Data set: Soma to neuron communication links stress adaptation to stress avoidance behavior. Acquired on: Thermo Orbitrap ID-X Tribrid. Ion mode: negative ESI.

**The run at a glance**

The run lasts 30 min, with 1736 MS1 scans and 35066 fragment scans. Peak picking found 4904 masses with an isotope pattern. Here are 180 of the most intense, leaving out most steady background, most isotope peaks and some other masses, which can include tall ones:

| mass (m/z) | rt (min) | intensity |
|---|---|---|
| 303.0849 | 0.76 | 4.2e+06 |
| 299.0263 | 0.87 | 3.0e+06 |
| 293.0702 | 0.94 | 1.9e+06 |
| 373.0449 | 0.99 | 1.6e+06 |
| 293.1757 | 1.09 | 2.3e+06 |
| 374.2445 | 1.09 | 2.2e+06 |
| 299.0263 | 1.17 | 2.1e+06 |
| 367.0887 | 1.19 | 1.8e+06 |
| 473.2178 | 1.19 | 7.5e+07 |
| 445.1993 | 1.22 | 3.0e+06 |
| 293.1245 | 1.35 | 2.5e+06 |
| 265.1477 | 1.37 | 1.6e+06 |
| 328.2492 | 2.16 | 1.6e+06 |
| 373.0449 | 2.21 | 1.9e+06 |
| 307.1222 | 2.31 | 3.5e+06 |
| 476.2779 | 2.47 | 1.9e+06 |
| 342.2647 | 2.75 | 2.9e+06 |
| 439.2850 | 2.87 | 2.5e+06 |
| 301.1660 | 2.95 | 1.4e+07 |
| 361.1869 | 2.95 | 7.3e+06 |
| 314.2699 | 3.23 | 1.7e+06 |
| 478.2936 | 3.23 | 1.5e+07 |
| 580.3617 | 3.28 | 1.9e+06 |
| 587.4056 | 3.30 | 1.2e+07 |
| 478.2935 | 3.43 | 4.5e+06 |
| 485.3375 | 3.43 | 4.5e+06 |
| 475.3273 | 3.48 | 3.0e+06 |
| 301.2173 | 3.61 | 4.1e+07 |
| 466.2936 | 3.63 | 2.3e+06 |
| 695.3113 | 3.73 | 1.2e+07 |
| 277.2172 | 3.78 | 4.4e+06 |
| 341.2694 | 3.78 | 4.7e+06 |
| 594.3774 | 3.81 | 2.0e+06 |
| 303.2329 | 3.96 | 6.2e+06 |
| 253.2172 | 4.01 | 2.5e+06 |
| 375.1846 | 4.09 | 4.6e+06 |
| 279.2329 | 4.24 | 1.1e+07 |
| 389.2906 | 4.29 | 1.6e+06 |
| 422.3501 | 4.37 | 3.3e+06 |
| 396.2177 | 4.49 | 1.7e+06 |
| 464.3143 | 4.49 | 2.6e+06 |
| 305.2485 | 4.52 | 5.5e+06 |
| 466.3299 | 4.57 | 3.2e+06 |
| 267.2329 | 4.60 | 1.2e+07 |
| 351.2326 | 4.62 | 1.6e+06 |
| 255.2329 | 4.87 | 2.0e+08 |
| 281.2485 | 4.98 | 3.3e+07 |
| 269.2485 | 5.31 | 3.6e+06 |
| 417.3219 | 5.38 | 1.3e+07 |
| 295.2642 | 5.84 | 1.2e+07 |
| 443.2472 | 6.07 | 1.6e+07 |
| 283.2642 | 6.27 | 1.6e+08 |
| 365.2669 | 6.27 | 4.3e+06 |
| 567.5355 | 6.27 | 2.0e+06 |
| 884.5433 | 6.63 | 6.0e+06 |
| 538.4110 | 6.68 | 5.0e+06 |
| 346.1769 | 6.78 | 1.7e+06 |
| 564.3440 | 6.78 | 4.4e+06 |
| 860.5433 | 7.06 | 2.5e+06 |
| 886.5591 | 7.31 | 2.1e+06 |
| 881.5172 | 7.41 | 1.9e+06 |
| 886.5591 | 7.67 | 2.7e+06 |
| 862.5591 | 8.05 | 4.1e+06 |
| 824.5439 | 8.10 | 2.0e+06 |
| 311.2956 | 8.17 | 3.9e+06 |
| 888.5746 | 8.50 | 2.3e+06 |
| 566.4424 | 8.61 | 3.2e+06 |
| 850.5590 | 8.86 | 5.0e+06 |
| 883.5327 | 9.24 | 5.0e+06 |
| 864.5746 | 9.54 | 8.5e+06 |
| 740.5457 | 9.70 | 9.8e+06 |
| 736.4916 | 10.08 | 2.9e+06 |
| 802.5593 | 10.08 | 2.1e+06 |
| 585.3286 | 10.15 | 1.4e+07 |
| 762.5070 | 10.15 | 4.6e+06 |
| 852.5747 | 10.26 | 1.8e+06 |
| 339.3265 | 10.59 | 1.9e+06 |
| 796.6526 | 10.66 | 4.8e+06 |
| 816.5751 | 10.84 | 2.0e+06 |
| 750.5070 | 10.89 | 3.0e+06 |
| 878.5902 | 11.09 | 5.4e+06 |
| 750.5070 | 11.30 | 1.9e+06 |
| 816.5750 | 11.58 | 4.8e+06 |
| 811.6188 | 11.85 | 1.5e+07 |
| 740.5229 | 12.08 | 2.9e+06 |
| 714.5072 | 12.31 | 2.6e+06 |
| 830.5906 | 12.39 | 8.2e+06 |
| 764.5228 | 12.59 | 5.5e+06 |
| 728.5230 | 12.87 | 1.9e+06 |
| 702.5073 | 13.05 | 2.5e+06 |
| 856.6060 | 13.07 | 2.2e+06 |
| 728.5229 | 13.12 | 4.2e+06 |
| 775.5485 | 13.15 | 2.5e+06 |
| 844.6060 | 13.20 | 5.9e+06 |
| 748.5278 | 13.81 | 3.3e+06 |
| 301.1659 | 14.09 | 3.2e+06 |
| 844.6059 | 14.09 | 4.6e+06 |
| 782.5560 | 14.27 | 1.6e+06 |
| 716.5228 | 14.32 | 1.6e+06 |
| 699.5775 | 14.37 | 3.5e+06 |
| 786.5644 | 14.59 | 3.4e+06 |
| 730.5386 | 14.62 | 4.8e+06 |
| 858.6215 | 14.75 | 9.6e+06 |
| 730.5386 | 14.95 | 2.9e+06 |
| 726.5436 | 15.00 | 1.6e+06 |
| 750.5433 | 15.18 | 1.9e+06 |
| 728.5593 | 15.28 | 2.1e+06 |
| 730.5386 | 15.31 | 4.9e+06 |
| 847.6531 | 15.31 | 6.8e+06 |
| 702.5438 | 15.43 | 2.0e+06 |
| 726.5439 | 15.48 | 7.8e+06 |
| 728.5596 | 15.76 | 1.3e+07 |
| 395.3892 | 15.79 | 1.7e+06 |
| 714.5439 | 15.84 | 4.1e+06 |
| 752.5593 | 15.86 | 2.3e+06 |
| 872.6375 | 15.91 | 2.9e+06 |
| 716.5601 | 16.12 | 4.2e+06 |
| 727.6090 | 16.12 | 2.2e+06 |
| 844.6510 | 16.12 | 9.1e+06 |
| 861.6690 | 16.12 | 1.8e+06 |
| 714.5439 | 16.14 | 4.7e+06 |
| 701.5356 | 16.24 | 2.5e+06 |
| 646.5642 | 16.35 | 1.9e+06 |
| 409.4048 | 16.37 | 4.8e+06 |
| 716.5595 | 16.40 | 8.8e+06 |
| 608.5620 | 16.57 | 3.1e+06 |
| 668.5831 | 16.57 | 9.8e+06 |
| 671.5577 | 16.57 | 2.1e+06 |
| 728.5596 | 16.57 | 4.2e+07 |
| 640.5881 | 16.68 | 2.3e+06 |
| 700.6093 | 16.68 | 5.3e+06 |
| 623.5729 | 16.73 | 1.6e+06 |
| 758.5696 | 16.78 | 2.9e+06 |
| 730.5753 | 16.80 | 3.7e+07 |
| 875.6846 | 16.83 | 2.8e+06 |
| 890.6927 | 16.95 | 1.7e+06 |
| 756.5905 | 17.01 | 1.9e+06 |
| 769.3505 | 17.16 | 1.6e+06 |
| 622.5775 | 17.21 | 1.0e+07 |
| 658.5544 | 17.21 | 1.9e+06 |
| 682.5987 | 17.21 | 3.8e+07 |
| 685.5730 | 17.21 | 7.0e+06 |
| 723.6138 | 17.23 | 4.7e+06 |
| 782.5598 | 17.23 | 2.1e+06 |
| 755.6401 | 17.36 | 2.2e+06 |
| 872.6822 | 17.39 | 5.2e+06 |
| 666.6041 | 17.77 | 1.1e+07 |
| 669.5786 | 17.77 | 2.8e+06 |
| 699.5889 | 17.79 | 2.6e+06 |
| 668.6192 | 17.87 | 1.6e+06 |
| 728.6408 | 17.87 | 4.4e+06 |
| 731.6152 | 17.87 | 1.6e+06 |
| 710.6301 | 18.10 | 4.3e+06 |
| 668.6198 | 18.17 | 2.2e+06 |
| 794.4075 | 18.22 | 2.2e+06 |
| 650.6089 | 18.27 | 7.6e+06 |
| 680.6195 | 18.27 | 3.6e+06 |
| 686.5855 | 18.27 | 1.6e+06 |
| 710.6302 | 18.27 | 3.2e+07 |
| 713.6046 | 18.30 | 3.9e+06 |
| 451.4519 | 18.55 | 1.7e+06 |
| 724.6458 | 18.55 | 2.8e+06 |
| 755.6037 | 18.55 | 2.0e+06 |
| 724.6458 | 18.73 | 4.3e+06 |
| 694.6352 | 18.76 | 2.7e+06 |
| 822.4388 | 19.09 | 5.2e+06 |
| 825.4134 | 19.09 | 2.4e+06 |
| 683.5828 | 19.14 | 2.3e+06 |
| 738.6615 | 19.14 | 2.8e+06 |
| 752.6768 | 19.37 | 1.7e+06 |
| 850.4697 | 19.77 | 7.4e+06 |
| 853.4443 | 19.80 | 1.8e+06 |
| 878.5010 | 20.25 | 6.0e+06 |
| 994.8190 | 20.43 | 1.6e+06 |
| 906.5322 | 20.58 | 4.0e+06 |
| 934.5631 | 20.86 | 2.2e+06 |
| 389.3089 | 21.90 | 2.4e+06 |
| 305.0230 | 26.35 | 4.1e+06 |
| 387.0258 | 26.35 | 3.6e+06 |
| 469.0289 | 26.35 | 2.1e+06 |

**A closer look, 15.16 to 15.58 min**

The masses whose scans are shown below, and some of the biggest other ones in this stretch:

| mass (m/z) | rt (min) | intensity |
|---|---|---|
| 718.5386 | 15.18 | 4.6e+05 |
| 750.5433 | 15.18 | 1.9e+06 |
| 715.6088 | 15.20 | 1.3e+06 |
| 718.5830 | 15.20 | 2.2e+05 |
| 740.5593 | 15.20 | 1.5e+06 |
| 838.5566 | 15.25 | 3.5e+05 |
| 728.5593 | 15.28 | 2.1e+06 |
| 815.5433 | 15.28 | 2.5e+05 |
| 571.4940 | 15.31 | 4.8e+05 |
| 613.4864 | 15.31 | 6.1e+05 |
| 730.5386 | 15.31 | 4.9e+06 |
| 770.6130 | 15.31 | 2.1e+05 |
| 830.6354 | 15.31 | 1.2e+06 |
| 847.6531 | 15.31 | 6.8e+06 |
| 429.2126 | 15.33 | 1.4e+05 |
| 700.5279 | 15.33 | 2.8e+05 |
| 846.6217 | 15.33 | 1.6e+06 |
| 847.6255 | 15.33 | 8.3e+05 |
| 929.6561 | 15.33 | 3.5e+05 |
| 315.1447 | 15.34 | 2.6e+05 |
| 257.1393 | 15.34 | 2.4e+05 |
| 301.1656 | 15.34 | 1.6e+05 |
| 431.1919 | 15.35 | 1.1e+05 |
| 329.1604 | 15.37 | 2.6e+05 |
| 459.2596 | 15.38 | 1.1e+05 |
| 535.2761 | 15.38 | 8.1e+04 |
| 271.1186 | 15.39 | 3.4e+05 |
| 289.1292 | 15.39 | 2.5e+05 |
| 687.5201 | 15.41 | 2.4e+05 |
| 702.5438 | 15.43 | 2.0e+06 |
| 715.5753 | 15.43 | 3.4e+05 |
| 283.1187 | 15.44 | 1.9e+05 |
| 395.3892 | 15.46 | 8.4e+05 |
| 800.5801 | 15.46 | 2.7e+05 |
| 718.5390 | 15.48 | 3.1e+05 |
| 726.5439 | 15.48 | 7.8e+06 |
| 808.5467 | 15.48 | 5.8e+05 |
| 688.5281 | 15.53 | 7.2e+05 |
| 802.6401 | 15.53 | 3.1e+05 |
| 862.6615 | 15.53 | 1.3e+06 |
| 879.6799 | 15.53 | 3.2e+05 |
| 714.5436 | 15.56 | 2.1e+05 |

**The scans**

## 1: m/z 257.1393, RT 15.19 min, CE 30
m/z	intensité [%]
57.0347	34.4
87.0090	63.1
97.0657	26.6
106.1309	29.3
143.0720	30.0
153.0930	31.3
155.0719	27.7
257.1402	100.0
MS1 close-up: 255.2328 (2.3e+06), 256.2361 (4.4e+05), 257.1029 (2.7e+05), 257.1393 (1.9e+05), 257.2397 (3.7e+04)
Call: The ion is C13H21O5-.
Annotated peaks:
57.0347: C3H5O-
87.0090: C3H3O3-
97.0657: C6H9O-
143.0720: C7H11O3-
153.0930: C9H13O2-
155.0719: C8H11O3-
257.1402: precursor

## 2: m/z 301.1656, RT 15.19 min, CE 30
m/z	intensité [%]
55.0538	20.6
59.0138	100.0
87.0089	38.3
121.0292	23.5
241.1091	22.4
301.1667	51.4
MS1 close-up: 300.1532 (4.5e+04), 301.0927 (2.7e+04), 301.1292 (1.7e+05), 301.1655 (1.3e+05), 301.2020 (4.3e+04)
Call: The ion is C15H25O6-.
Annotated peaks:
59.0138: C2H3O2-
87.0089: C3H3O3-
121.0292: C7H5O2-
241.1091: C12H17O5- (C3H8O lost)
301.1667: precursor

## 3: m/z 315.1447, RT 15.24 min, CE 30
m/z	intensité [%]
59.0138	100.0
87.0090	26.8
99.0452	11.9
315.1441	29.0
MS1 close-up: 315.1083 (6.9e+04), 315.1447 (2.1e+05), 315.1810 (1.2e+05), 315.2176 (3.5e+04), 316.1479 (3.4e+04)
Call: The ion is C15H23O7-.
Annotated peaks:
59.0138: C2H3O2-
87.0090: C3H3O3-
99.0452: C5H7O2-
315.1441: precursor

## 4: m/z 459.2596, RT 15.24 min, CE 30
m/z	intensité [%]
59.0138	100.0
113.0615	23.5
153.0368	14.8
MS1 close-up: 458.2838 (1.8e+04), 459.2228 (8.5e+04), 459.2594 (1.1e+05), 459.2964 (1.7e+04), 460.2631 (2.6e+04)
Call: Ion formula probably C23H39O9-. The spectrum may be mixed.
Annotated peaks:
59.0138: C2H3O2-
113.0615: C6H9O2-

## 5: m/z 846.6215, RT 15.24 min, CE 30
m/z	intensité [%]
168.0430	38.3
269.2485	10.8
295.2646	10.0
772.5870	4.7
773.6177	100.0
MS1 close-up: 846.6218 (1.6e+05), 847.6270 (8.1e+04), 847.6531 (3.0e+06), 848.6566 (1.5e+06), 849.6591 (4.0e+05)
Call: The ion is C46H89NO10P-.

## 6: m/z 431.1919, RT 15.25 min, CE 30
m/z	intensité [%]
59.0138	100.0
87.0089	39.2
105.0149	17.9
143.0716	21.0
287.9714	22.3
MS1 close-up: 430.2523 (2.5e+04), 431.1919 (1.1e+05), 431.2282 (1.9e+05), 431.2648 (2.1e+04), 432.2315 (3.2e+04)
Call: Ion formula probably C20H31O10-. The spectrum may be mixed.
Annotated peaks:
59.0138: C2H3O2-
87.0089: C3H3O3-
143.0716: C7H11O3-

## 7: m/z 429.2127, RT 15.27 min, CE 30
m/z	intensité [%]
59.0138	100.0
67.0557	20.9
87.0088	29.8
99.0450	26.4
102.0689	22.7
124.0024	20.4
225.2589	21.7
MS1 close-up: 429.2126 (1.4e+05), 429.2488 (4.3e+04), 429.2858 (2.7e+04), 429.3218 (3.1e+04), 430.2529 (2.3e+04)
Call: Ion formula probably C21H33O9-. A better scan would help confirm this.
Annotated peaks:
59.0138: C2H3O2-
67.0557: C5H7-
87.0088: C3H3O3-
99.0450: C5H7O2-

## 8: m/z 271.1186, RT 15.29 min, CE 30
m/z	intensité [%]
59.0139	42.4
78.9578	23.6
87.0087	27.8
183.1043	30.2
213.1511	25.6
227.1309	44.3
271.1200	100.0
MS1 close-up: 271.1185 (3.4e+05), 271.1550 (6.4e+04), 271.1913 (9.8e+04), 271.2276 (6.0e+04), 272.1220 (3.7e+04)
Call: The ion is C13H19O6-. A better scan would help confirm this.

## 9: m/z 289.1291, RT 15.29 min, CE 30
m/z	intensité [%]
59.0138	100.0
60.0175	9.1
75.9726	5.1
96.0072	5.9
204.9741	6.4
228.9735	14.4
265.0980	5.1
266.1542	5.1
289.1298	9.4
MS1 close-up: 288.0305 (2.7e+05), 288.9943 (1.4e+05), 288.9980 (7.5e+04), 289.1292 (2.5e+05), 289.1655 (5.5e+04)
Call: The ion is C13H21O7-. A better scan would help confirm this. The spectrum may be mixed.
Annotated peaks:
59.0138: C2H3O2-
289.1298: precursor

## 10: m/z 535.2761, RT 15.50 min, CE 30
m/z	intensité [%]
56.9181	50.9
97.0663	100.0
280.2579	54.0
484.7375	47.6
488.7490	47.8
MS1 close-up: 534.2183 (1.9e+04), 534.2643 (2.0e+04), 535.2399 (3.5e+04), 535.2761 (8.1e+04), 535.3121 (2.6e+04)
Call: Ion formula probably C25H43O12-. Another ion of the same compound would help confirm this. Some main peaks are unassigned, so the spectrum may be mixed.

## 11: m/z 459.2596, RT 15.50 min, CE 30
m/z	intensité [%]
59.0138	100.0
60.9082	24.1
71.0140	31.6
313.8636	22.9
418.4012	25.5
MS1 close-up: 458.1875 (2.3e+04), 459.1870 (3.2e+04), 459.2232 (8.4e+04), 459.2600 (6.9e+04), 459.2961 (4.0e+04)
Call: Ion formula probably C23H39O9-. A better scan would help confirm this. The spectrum may be mixed.
Annotated peaks:
59.0138: C2H3O2-
71.0140: C3H3O2-

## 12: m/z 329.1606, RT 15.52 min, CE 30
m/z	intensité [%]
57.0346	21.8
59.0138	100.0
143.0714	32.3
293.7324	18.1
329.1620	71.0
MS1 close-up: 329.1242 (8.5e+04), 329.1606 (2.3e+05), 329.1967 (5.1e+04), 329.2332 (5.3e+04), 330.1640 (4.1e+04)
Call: Ion formula probably C16H25O7-.
Annotated peaks:
57.0346: C3H5O-
59.0138: C2H3O2-
143.0714: C7H11O3-
329.1620: precursor

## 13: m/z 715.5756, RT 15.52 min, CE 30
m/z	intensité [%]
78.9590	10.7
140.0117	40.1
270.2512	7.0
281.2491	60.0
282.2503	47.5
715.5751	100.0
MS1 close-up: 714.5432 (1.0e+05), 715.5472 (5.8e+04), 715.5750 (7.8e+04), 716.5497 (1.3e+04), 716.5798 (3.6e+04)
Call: Probably PE-Cer 38:1;O2, C40H81N2O6P, as [M-H]-.
Annotated peaks:
78.9590: O3P-
140.0117: C2H7NO4P-
281.2491: C18H33O2-
715.5751: precursor

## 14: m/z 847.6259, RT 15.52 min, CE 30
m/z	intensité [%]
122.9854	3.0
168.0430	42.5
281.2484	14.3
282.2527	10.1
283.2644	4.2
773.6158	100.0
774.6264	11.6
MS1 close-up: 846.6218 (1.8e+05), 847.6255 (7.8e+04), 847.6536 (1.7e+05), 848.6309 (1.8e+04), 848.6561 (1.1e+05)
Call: Ion formula probably C46H89NO10P-. What was isolated is the M+1 isotope of that ion. The spectrum may be mixed.

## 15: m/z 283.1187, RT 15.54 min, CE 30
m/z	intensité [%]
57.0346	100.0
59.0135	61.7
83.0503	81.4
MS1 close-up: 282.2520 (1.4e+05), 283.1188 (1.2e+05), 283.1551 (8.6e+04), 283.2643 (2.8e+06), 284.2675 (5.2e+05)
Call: Ion formula probably C14H19O6-. A better scan would help confirm this. The spectrum may be mixed.
Annotated peaks:
57.0346: C3H5O-
59.0135: C2H3O2-
83.0503: C5H7O-

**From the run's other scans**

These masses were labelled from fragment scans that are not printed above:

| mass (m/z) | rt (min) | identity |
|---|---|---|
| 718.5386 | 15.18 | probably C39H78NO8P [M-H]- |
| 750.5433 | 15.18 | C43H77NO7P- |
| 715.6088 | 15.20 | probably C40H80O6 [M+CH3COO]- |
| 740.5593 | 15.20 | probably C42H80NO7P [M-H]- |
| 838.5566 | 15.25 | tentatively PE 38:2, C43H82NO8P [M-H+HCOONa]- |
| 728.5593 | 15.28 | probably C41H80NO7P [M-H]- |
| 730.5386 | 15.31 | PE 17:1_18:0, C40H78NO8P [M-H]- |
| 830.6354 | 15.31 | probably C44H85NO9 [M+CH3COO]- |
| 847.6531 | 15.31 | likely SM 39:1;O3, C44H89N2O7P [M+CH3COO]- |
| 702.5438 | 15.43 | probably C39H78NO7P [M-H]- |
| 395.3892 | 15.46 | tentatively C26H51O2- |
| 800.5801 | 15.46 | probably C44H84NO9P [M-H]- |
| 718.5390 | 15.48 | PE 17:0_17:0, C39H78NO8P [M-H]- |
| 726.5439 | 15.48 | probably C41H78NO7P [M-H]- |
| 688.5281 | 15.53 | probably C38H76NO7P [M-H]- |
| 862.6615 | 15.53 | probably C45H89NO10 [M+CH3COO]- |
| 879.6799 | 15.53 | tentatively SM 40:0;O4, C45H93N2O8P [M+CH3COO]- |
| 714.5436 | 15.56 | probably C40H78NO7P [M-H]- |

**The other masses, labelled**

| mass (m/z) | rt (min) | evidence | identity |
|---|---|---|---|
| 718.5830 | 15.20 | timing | probably [M+NO3]- of the molecule that gives 715.6088 (C40H80O6) |
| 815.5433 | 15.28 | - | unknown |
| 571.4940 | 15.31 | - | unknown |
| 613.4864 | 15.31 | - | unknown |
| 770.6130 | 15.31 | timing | probably [M-H]- of the molecule that gives 830.6354 (C44H85NO9) |
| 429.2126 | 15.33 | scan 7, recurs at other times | tentatively C21H33O9- (perhaps background, or a peak's tail) |
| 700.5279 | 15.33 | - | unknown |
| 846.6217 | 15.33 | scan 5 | probably C46H89NO10P- |
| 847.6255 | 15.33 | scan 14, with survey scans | probably an isotope peak of 846.6217 |
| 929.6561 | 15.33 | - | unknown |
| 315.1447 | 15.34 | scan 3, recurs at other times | C15H23O7- (perhaps background, or a peak's tail) |
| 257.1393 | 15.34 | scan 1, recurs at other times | C13H21O5- (perhaps background, or a peak's tail) |
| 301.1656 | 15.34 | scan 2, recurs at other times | C15H25O6- (perhaps background, or a peak's tail) |
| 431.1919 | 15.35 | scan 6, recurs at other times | tentatively C20H31O10- (the spectrum may be mixed) (perhaps background, or a peak's tail) |
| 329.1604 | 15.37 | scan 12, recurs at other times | tentatively C16H25O7- (perhaps background, or a peak's tail) |
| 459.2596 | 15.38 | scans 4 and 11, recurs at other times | tentatively C23H39O9- (the spectrum may be mixed) (perhaps background, or a peak's tail) |
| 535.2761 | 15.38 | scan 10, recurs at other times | tentatively C25H43O12- (the spectrum may be mixed) (perhaps background, or a peak's tail) |
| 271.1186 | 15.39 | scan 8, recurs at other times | probably C13H19O6- (perhaps background, or a peak's tail) |
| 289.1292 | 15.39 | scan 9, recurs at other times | probably C13H21O7- (the spectrum may be mixed) (perhaps background, or a peak's tail) |
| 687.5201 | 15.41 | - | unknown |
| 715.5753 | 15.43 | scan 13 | likely PE-Cer 38:1;O2, C40H81N2O6P [M-H]- |
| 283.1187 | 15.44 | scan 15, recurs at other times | tentatively C14H19O6- (the spectrum may be mixed) (perhaps background, or a peak's tail) |
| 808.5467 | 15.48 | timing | probably [M-H+CH3COONa]- of the molecule that gives 726.5439 (C41H78NO7P) |
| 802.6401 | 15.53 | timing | probably [M-H]- of the molecule that gives 862.6615 (C45H89NO10) |

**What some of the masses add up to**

- At 15.20 min, 2 masses probably come from one molecule, C40H80O6: 715.6088 [M+CH3COO]- and 718.5830 [M+NO3]-.
- At 15.31 min, 2 masses probably come from one molecule, C44H85NO9: 830.6354 [M+CH3COO]- and 770.6130 [M-H]-.
- At 15.48 min, 2 masses probably come from one molecule, C41H78NO7P: 726.5439 [M-H]- and 808.5467 [M-H+CH3COONa]-.
- At 15.53 min, 2 masses probably come from one molecule, C45H89NO10: 862.6615 [M+CH3COO]- and 802.6401 [M-H]-.